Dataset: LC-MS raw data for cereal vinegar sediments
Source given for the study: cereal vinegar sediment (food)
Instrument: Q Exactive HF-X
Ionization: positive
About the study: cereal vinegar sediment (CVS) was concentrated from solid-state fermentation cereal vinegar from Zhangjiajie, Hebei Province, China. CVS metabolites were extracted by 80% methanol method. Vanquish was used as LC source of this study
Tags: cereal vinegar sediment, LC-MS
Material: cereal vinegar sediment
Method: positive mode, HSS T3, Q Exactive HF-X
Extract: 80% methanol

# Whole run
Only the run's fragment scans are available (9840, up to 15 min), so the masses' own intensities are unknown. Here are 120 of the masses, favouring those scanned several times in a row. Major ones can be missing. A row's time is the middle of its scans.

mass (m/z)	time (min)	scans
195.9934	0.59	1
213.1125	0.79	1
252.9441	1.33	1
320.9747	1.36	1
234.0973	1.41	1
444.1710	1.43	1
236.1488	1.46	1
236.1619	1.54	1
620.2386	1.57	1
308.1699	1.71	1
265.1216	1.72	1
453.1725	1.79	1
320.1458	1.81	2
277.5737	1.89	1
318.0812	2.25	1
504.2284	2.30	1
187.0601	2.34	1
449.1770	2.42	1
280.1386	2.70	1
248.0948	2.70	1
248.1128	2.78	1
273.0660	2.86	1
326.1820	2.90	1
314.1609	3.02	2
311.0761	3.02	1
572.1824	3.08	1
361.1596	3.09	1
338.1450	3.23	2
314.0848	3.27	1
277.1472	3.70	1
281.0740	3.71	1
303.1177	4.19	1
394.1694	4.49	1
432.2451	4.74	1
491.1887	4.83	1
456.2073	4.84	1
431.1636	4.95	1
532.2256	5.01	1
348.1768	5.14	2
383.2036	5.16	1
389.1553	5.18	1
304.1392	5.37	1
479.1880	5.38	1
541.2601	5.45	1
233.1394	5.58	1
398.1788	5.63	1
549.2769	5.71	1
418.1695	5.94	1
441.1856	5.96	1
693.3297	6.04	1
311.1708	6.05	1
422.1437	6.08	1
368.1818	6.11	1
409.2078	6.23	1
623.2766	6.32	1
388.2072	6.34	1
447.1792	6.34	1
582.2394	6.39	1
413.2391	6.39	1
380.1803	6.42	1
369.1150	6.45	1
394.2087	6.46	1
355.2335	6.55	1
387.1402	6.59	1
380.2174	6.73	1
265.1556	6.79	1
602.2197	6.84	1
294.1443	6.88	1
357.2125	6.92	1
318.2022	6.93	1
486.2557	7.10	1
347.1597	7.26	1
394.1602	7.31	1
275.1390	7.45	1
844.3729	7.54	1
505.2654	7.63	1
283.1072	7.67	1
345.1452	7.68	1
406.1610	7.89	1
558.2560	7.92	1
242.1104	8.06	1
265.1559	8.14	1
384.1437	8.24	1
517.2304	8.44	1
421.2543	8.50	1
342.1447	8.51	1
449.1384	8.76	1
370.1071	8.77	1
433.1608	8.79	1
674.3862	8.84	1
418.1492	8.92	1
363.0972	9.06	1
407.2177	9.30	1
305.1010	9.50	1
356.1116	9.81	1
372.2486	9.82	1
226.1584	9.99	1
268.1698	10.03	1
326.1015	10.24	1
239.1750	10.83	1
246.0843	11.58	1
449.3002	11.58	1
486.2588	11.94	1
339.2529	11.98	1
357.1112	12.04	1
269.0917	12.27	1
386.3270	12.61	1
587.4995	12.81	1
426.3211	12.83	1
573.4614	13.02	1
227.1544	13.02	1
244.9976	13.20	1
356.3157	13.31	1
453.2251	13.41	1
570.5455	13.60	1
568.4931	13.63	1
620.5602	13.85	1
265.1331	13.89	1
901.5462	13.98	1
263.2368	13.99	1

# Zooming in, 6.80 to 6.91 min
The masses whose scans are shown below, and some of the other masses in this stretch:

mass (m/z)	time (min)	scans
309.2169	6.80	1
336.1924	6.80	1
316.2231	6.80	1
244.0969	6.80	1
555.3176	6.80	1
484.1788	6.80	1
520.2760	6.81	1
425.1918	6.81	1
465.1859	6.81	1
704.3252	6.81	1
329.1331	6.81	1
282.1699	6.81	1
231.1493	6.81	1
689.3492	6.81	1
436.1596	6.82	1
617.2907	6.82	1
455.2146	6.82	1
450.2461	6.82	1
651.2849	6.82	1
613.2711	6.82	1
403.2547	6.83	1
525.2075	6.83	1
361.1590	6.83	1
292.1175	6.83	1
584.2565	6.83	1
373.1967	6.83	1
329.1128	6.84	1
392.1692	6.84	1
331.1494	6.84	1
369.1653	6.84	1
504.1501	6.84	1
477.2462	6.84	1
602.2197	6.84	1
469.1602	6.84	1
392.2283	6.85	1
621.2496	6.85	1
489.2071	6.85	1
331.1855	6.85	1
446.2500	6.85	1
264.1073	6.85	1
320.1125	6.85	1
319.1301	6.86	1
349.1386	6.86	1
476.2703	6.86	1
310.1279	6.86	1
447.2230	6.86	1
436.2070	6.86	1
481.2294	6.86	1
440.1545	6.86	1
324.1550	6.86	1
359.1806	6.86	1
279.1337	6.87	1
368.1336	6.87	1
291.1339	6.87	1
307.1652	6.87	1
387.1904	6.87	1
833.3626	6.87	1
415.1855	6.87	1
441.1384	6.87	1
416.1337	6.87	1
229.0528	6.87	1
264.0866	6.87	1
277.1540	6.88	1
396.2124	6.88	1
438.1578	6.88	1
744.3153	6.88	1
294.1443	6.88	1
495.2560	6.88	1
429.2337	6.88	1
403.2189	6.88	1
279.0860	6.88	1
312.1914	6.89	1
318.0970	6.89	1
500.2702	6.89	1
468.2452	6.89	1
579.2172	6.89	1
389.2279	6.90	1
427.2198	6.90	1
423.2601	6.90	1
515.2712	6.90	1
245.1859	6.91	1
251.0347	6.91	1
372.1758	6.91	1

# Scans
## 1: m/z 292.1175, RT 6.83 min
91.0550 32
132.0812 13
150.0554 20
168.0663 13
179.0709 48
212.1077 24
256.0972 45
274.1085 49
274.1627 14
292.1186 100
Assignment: The ion is C15H18NO5+. Possibly formed in the source. (p = 0.96).
Annotated peaks:
91.0550 = C7H7+
132.0812 = C9H10N+
150.0554 = C8H8NO2+
168.0663 = C8H10NO3+
179.0709 = C10H11O3+
212.1077 = C14H14NO+ (CH4O4 lost)
256.0972 = C15H14NO3+ (2 H2O lost)
274.1085 = C15H16NO4+ (H2O lost)
292.1186 = precursor

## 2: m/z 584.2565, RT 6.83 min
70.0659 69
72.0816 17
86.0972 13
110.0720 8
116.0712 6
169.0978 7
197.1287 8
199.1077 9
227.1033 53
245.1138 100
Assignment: C25H38N5O11+; most likely C25H37N5O11 as [M+H]+. No structure assigned. (p = 0.86).
Annotated peaks:
70.0659 = C4H8N+
72.0816 = C4H10N+
86.0972 = C5H12N+
110.0720 = C5H8N3+
116.0712 = C5H10NO2+
169.0978 = C8H13N2O2+
197.1287 = C10H17N2O2+
199.1077 = C9H15N2O3+
227.1033 = C10H15N2O4+
245.1138 = C10H17N2O5+

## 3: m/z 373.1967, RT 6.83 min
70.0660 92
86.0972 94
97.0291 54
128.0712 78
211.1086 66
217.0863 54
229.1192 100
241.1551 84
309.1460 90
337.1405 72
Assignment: Losses from the precursor: C5H8O4 to 241.1551. Fragments with one fitting formula: 128.0712 C6H10NO2+, 97.0291 C5H5O2+, 86.0972 C5H12N+, 70.0660 C4H8N+. Often a marker: 86.0972 (leucine or isoleucine immonium), 70.0660 (proline immonium); isomers are possible. Formula candidates: C17H29N2O7+ 0.46. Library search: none.

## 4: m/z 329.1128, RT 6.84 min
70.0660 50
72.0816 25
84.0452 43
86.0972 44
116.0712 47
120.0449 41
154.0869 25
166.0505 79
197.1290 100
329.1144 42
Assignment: Fragments with one fitting formula: 154.0869 C8H12NO2+, 116.0712 C5H10NO2+, 86.0972 C5H12N+, 84.0452 C4H6NO+, 72.0816 C4H10N+, 70.0660 C4H8N+. Often a marker: 86.0972 (leucine or isoleucine immonium), 84.0452 (glutamate or glutamine fragment), 70.0660 (proline immonium); isomers are possible. No formula scored well. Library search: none.

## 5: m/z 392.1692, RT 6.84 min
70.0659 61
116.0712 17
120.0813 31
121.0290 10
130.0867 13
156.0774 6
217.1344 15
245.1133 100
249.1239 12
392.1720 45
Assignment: Fragments with one fitting formula: 156.0774 C6H10N3O2+, 130.0867 C6H12NO2+, 120.0813 C8H10N+, 116.0712 C5H10NO2+, 70.0659 C4H8N+. Often a marker: 120.0813 (phenylalanine immonium), 70.0659 (proline immonium); isomers are possible. No formula scored well. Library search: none.

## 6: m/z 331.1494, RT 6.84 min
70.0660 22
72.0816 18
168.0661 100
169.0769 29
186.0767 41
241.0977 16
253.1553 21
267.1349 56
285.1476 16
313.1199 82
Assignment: C14H23N2O7+; most likely C14H22N2O7 as [M+H]+. No structure assigned. (p = 0.83).
Annotated peaks:
70.0660 = C4H8N+
72.0816 = C4H10N+
168.0661 = C8H10NO3+
169.0769 = C11H9N2+
186.0767 = C8H12NO4+
241.0977 = C14H13N2O2+
253.1553 = C13H21N2O3+ (CH2O4 lost)
267.1349 = C13H19N2O4+ (CH2O2 + H2O lost)

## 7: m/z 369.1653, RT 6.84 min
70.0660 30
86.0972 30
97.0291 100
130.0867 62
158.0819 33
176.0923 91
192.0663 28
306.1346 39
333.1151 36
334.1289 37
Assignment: C17H25N2O7+; most likely C17H24N2O7 as [M+H]+. No structure assigned. (p = 0.75).
Annotated peaks:
70.0660 = C4H8N+
86.0972 = C5H12N+
97.0291 = C5H5O2+
130.0867 = C6H12NO2+
158.0819 = C7H12NO3+
176.0923 = C7H14NO4+
192.0663 = C10H10NO3+
306.1346 = C16H20NO5+ (CH5NO2 lost)

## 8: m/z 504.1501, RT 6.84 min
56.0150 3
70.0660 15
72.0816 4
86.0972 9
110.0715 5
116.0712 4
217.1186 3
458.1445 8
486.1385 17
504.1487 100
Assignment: Fragments with one fitting formula: 116.0712 C5H10NO2+, 110.0715 C5H8N3+, 86.0972 C5H12N+, 72.0816 C4H10N+, 70.0660 C4H8N+. Often a marker: 110.0715 (histidine immonium), 86.0972 (leucine or isoleucine immonium), 70.0660 (proline immonium); isomers are possible. No formula scored well. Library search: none.

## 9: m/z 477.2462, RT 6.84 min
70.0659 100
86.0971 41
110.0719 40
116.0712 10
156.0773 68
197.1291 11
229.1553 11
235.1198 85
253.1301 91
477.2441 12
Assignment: C22H33N6O6+; most likely C22H32N6O6 as [M+H]+. No structure assigned. (p = 0.91). Class: Polypeptides.
Annotated peaks:
70.0659 = C4H8N+
86.0971 = C5H12N+
110.0719 = C5H8N3+
116.0712 = C5H10NO2+
156.0773 = C6H10N3O2+
197.1291 = C10H17N2O2+
229.1553 = C11H21N2O3+
235.1198 = C11H15N4O2+
253.1301 = C11H17N4O3+
477.2441 = precursor

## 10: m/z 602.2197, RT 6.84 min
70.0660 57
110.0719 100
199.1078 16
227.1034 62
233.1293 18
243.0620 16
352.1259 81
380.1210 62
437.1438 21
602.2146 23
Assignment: Fragments with one fitting formula: 110.0719 C5H8N3+, 70.0660 C4H8N+. Often a marker: 110.0719 (histidine immonium), 70.0660 (proline immonium); isomers are possible. No formula scored well. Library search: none.

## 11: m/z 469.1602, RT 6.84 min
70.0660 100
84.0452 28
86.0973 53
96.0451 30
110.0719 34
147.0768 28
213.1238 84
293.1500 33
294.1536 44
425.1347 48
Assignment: Fragments with one fitting formula: 147.0768 C5H11N2O3+, 110.0719 C5H8N3+, 96.0451 C5H6NO+, 86.0973 C5H12N+, 84.0452 C4H6NO+, 70.0660 C4H8N+. Often a marker: 110.0719 (histidine immonium), 86.0973 (leucine or isoleucine immonium), 84.0452 (glutamate or glutamine fragment); isomers are possible. No formula scored well. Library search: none.

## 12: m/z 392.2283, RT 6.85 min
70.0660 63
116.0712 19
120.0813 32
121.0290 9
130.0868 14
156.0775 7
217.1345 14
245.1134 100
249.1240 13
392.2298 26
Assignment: Fragments with one fitting formula: 156.0775 C6H10N3O2+, 130.0868 C6H12NO2+, 120.0813 C8H10N+, 116.0712 C5H10NO2+, 70.0660 C4H8N+. Often a marker: 120.0813 (phenylalanine immonium), 70.0660 (proline immonium); isomers are possible. No formula scored well. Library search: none.

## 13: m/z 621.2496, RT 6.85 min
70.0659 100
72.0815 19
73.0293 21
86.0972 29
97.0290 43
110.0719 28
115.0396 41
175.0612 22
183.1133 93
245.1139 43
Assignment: Fragments with one fitting formula: 115.0396 C5H7O3+, 110.0719 C5H8N3+, 97.0290 C5H5O2+, 86.0972 C5H12N+, 73.0293 C3H5O2+, 72.0815 C4H10N+, 70.0659 C4H8N+. Often a marker: 110.0719 (histidine immonium), 86.0972 (leucine or isoleucine immonium), 70.0659 (proline immonium); isomers are possible. No formula scored well. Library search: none.

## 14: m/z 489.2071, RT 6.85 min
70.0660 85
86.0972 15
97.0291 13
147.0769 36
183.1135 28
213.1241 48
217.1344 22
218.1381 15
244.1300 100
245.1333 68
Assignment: Fragments with one fitting formula: 147.0769 C5H11N2O3+, 97.0291 C5H5O2+, 86.0972 C5H12N+, 70.0660 C4H8N+. Often a marker: 86.0972 (leucine or isoleucine immonium), 70.0660 (proline immonium); isomers are possible. No formula scored well. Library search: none.

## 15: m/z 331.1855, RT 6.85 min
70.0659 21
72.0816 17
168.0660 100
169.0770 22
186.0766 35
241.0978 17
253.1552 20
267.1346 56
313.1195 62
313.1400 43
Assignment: Fragments with one fitting formula: 169.0770 C11H9N2+, 168.0660 C8H10NO3+, 72.0816 C4H10N+, 70.0659 C4H8N+. Often a marker: 70.0659 (proline immonium); isomers are possible. No formula scored well. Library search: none.

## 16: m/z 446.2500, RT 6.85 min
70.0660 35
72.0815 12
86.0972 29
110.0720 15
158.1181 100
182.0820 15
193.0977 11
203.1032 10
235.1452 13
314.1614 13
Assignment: Fragments with one fitting formula: 158.1181 C8H16NO2+, 110.0720 C5H8N3+, 86.0972 C5H12N+, 72.0815 C4H10N+, 70.0660 C4H8N+. Often a marker: 110.0720 (histidine immonium), 86.0972 (leucine or isoleucine immonium), 70.0660 (proline immonium); isomers are possible. Formula candidates: C20H36N3O8+ 0.18. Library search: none.

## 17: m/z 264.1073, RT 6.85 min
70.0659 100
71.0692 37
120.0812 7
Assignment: Fragments with one fitting formula: 120.0812 C8H10N+, 70.0659 C4H8N+. Often a marker: 70.0659 (proline immonium); isomers are possible. No formula scored well. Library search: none.

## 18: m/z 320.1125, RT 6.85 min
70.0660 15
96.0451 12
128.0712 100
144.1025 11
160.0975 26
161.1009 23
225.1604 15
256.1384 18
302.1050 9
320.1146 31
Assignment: Tentative composition C16H18NO6+. (p = 0.81).
Annotated peaks:
70.0660 = C4H8N+
96.0451 = C5H6NO+
128.0712 = C6H10NO2+
320.1146 = precursor

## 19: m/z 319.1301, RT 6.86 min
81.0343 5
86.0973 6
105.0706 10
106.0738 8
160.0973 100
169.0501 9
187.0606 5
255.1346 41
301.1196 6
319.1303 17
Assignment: Fragments with one fitting formula: 160.0973 C7H14NO3+, 105.0706 C8H9+, 86.0973 C5H12N+, 81.0343 C5H5O+. No formula scored well. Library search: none.

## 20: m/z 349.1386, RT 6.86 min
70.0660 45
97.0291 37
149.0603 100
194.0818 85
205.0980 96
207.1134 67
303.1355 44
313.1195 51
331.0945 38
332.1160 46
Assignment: C17H21N2O6+; most likely C17H20N2O6 as [M+H]+. No structure assigned. (p = 0.82).
Annotated peaks:
70.0660 = C4H8N+
97.0291 = C5H5O2+
149.0603 = C9H9O2+
194.0818 = C10H12NO3+
205.0980 = C11H13N2O2+
207.1134 = C11H15N2O2+
303.1355 = C16H19N2O4+ (CH2O2 lost)
313.1195 = C17H17N2O4+ (2 H2O lost)

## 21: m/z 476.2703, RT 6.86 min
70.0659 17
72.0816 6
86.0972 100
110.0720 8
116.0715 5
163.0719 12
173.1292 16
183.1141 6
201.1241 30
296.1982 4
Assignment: Fragments with one fitting formula: 173.1292 C8H17N2O2+, 116.0715 C5H10NO2+, 110.0720 C5H8N3+, 86.0972 C5H12N+, 72.0816 C4H10N+, 70.0659 C4H8N+. Often a marker: 86.0972 (leucine or isoleucine immonium), 70.0659 (proline immonium); isomers are possible. No formula scored well. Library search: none.

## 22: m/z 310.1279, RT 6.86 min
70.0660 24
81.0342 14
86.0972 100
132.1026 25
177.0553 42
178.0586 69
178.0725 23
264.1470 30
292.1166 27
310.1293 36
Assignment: Tentative composition C15H20NO6+. Another ion of the same compound would help confirm this. (p = 0.75).
Annotated peaks:
70.0660 = C4H8N+
81.0342 = C5H5O+
86.0972 = C5H12N+
132.1026 = C6H14NO2+
177.0553 = C10H9O3+
178.0725 = C6H12NO5+
310.1293 = precursor

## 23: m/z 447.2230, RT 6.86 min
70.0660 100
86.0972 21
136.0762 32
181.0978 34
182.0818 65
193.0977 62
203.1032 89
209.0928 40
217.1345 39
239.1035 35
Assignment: C22H31N4O6+; most likely C22H30N4O6 as [M+H]+. No structure assigned. (p = 0.97). Class: Polypeptides.
Annotated peaks:
70.0660 = C4H8N+
86.0972 = C5H12N+
136.0762 = C8H10NO+
181.0978 = C9H13N2O2+
182.0818 = C9H12NO3+
193.0977 = C10H13N2O2+
203.1032 = C8H15N2O4+
209.0928 = C10H13N2O3+
217.1345 = C13H17N2O+
239.1035 = C11H15N2O4+

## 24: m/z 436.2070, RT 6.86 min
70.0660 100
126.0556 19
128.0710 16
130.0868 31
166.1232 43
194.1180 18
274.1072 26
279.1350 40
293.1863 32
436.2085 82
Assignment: C21H30N3O7+; most likely C21H29N3O7 as [M+H]+. No structure assigned. (p = 0.72).
Annotated peaks:
70.0660 = C4H8N+
126.0556 = C6H8NO2+
128.0710 = C6H10NO2+
130.0868 = C6H12NO2+
166.1232 = C10H16NO+
194.1180 = C11H16NO2+
279.1350 = C14H19N2O4+
436.2085 = precursor

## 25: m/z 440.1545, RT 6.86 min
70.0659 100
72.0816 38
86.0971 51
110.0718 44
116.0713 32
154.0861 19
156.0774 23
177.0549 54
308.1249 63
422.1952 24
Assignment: Fragments with one fitting formula: 156.0774 C6H10N3O2+, 116.0713 C5H10NO2+, 110.0718 C5H8N3+, 86.0971 C5H12N+, 72.0816 C4H10N+, 70.0659 C4H8N+. Often a marker: 110.0718 (histidine immonium), 86.0971 (leucine or isoleucine immonium), 70.0659 (proline immonium); isomers are possible. No formula scored well. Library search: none.

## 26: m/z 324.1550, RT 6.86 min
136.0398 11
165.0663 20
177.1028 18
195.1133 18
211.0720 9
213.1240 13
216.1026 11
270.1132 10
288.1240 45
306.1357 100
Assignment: Losses from the precursor: C5H7NO3 to 195.1133. No formula scored well. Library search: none.

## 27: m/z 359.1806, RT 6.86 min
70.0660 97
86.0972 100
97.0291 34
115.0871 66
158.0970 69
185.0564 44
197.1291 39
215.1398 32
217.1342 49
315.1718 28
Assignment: Tentative composition C16H27N2O7+. (p = 0.51).
Annotated peaks:
70.0660 = C4H8N+
86.0972 = C5H12N+
97.0291 = C5H5O2+
115.0871 = C5H11N2O+
158.0970 = C11H12N+
185.0564 = C7H9N2O4+
197.1291 = C10H17N2O2+
215.1398 = C10H19N2O3+
217.1342 = C13H17N2O+

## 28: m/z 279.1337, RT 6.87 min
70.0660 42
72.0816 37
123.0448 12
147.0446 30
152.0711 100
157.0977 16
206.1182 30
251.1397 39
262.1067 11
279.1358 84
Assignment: The ion is C14H19N2O4+. (p = 1.00). Class: Carboxylic acids and derivatives. Possibly formed in the source.
Annotated peaks:
70.0660 = C4H8N+
72.0816 = C4H10N+
123.0448 = C7H7O2+
147.0446 = C9H7O2+
152.0711 = C8H10NO2+
157.0977 = C7H13N2O2+
206.1182 = C12H16NO2+ (C2H3NO2 lost)
251.1397 = C13H19N2O3+ (CO lost)
279.1358 = precursor

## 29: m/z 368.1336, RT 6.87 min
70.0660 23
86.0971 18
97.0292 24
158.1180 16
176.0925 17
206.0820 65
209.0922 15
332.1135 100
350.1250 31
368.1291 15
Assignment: The ion is C17H22NO8+. (p = 0.99).
Annotated peaks:
70.0660 = C4H8N+
86.0971 = C5H12N+
97.0292 = C5H5O2+
158.1180 = C8H16NO2+
176.0925 = C7H14NO4+
206.0820 = C11H12NO3+
332.1135 = C17H18NO6+ (2 H2O lost)
350.1250 = C17H20NO7+ (H2O lost)

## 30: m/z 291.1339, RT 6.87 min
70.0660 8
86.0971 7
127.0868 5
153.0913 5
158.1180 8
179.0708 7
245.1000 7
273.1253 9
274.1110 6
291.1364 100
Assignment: The ion is C15H19N2O4+. (p = 0.97).
Annotated peaks:
70.0660 = C4H8N+
86.0971 = C5H12N+
127.0868 = C6H11N2O+
153.0913 = C9H13O2+
179.0708 = C10H11O3+
273.1253 = C15H17N2O3+ (H2O lost)
291.1364 = precursor

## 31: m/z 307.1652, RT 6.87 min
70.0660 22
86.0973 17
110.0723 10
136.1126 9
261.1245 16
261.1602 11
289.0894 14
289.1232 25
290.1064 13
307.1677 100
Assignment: C16H23N2O4+; most likely C16H22N2O4 as [M+H]+. No structure assigned. This scan alone may not settle the call. (p = 0.71).
Annotated peaks:
70.0660 = C4H8N+
86.0973 = C5H12N+
136.1126 = C9H14N+
261.1245 = C14H17N2O3+ (C2H6O lost)
261.1602 = C15H21N2O2+ (CH2O2 lost)
307.1677 = precursor

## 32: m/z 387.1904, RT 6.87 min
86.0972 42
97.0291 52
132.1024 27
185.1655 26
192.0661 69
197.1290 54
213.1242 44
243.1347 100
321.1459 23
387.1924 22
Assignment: Fragments with one fitting formula: 132.1024 C6H14NO2+, 97.0291 C5H5O2+, 86.0972 C5H12N+. Often a marker: 86.0972 (leucine or isoleucine immonium); isomers are possible. Formula candidates: C21H27N2O5+ 0.11. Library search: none.

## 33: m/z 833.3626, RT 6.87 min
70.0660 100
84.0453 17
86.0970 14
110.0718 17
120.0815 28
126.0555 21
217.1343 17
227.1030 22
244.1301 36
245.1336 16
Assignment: Fragments with one fitting formula: 126.0555 C6H8NO2+, 120.0815 C8H10N+, 110.0718 C5H8N3+, 86.0970 C5H12N+, 84.0453 C4H6NO+, 70.0660 C4H8N+. Often a marker: 120.0815 (phenylalanine immonium), 110.0718 (histidine immonium), 84.0453 (glutamate or glutamine fragment); isomers are possible. No formula scored well. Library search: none.

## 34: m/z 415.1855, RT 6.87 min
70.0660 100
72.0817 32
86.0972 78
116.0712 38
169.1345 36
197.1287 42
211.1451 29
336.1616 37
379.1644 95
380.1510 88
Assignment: Losses from the precursor: H2O + NH3 to 380.1510. Fragments with one fitting formula: 169.1345 C9H17N2O+, 116.0712 C5H10NO2+, 86.0972 C5H12N+, 70.0660 C4H8N+. Often a marker: 86.0972 (leucine or isoleucine immonium), 70.0660 (proline immonium); isomers are possible. No formula scored well. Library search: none.

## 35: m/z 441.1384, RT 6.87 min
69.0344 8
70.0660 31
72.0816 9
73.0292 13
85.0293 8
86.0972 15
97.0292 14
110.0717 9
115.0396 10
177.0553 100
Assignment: Fragments with one fitting formula: 115.0396 C5H7O3+, 110.0717 C5H8N3+, 97.0292 C5H5O2+, 86.0972 C5H12N+, 85.0293 C4H5O2+, 73.0292 C3H5O2+, 72.0816 C4H10N+, 70.0660 C4H8N+. Often a marker: 70.0660 (proline immonium); isomers are possible. No formula scored well. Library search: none.

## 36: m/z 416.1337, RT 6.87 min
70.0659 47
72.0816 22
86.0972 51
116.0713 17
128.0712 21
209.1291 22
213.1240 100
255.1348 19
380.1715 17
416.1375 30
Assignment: Fragments with one fitting formula: 128.0712 C6H10NO2+, 116.0713 C5H10NO2+, 86.0972 C5H12N+, 72.0816 C4H10N+, 70.0659 C4H8N+. Often a marker: 86.0972 (leucine or isoleucine immonium), 70.0659 (proline immonium); isomers are possible. Formula candidates: C13H26N3O10S+ 0.11. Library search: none.

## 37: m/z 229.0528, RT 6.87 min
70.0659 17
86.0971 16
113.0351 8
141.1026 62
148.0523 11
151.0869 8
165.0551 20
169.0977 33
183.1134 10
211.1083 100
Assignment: Fragments with one fitting formula: 151.0869 C8H11N2O+. No formula scored well. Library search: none.

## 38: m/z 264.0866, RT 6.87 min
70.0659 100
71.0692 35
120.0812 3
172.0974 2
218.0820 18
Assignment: C13H14NO5+; most likely C13H13NO5 as [M+H]+. No structure assigned. (p = 0.74).
Annotated peaks:
70.0659 = C4H8N+
218.0820 = C12H12NO3+ (CH2O2 lost)

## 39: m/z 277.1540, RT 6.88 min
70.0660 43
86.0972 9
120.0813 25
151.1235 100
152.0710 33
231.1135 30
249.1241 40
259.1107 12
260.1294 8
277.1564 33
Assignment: C15H21N2O3+; most likely C15H20N2O3 as [M+H]+. No structure assigned. (p = 0.86).
Annotated peaks:
70.0660 = C4H8N+
86.0972 = C5H12N+
120.0813 = C8H10N+
151.1235 = C9H15N2+
152.0710 = C8H10NO2+
231.1135 = C13H15N2O2+ (C2H6O lost)
249.1241 = C13H17N2O3+ (C2H4 lost)
260.1294 = C15H18NO3+ (NH3 lost)
277.1564 = precursor

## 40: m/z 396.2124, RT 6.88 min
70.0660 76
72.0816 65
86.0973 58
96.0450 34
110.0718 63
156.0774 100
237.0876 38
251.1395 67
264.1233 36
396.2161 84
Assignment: Formula candidates: C19H30N3O6+ 0.89. Top candidate: [M+H]+ of C19H29N3O6. If C19H30N3O6+: assigned ions: 264.1233 C14H18NO4+, 251.1395 C13H19N2O3+, 237.0876 C11H13N2O4+, 156.0774 C6H10N3O2+, 110.0718 C5H8N3+, 96.0450 C5H6NO+, 86.0973 C5H12N+, 72.0816 C4H10N+, 70.0660 C4H8N+. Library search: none.

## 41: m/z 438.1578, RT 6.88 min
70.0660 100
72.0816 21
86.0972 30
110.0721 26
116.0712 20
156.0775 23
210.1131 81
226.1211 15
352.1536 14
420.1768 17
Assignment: Fragments with one fitting formula: 156.0775 C6H10N3O2+, 116.0712 C5H10NO2+, 110.0721 C5H8N3+, 86.0972 C5H12N+, 72.0816 C4H10N+, 70.0660 C4H8N+. Often a marker: 110.0721 (histidine immonium), 86.0972 (leucine or isoleucine immonium), 70.0660 (proline immonium); isomers are possible. No formula scored well. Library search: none.

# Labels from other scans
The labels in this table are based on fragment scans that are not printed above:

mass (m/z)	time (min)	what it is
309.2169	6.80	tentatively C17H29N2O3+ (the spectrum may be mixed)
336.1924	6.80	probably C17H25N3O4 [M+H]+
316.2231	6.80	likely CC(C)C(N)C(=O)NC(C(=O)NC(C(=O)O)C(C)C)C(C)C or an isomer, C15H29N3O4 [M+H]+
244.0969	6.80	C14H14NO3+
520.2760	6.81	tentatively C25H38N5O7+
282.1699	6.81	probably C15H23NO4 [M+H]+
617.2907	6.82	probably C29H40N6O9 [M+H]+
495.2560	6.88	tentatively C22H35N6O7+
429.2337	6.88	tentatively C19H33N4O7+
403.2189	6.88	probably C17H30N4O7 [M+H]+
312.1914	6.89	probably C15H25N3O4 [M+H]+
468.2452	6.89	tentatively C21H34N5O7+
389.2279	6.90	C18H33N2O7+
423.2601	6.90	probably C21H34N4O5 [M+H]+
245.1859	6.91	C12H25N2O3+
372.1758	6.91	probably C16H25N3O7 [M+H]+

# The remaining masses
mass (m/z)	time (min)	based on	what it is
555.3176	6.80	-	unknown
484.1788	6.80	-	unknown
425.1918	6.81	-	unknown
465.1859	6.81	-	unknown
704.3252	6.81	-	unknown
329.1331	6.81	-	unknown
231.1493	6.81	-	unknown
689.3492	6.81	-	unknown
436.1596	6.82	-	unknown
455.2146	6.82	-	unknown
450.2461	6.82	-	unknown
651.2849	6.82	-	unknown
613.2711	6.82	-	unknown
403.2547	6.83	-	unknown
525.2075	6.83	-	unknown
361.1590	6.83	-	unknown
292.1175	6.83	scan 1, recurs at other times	C15H18NO5+ (perhaps background, or a peak's tail)
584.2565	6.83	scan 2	probably C25H37N5O11 [M+H]+
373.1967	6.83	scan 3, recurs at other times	unknown (perhaps background, or a peak's tail)
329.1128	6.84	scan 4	unknown
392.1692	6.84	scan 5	unknown
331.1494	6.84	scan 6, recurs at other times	probably C14H22N2O7 [M+H]+ (perhaps background, or a peak's tail)
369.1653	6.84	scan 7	probably C17H24N2O7 [M+H]+
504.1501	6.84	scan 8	unknown
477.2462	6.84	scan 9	probably C22H32N6O6 [M+H]+
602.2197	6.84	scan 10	unknown
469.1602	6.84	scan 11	unknown
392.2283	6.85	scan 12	unknown
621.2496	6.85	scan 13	unknown
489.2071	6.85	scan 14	unknown
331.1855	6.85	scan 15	unknown
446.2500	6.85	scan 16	unknown
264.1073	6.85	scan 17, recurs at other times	unknown (perhaps background, or a peak's tail)
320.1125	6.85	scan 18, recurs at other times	tentatively C16H18NO6+ (perhaps background, or a peak's tail)
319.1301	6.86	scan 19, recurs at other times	unknown (perhaps background, or a peak's tail)
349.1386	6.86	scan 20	probably C17H20N2O6 [M+H]+
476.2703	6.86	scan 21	unknown
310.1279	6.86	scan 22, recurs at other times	tentatively C15H20NO6+ (perhaps background, or a peak's tail)
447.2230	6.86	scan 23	probably C22H30N4O6 [M+H]+
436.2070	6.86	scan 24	probably C21H29N3O7 [M+H]+
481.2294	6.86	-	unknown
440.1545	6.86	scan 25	unknown
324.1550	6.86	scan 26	unknown
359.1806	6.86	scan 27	tentatively C16H27N2O7+
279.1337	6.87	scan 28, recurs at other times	C14H19N2O4+ (perhaps background, or a peak's tail)
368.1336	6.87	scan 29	C17H22NO8+
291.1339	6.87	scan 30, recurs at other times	C15H19N2O4+ (perhaps background, or a peak's tail)
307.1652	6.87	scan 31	probably C16H22N2O4 [M+H]+
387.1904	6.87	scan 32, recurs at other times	unknown (perhaps background, or a peak's tail)
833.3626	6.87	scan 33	unknown
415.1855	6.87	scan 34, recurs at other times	unknown (perhaps background, or a peak's tail)
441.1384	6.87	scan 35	unknown
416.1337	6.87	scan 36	unknown
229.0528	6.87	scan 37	unknown
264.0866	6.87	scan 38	probably C13H13NO5 [M+H]+
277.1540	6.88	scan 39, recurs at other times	probably C15H20N2O3 [M+H]+ (perhaps background, or a peak's tail)
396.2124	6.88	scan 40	unknown
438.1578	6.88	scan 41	unknown
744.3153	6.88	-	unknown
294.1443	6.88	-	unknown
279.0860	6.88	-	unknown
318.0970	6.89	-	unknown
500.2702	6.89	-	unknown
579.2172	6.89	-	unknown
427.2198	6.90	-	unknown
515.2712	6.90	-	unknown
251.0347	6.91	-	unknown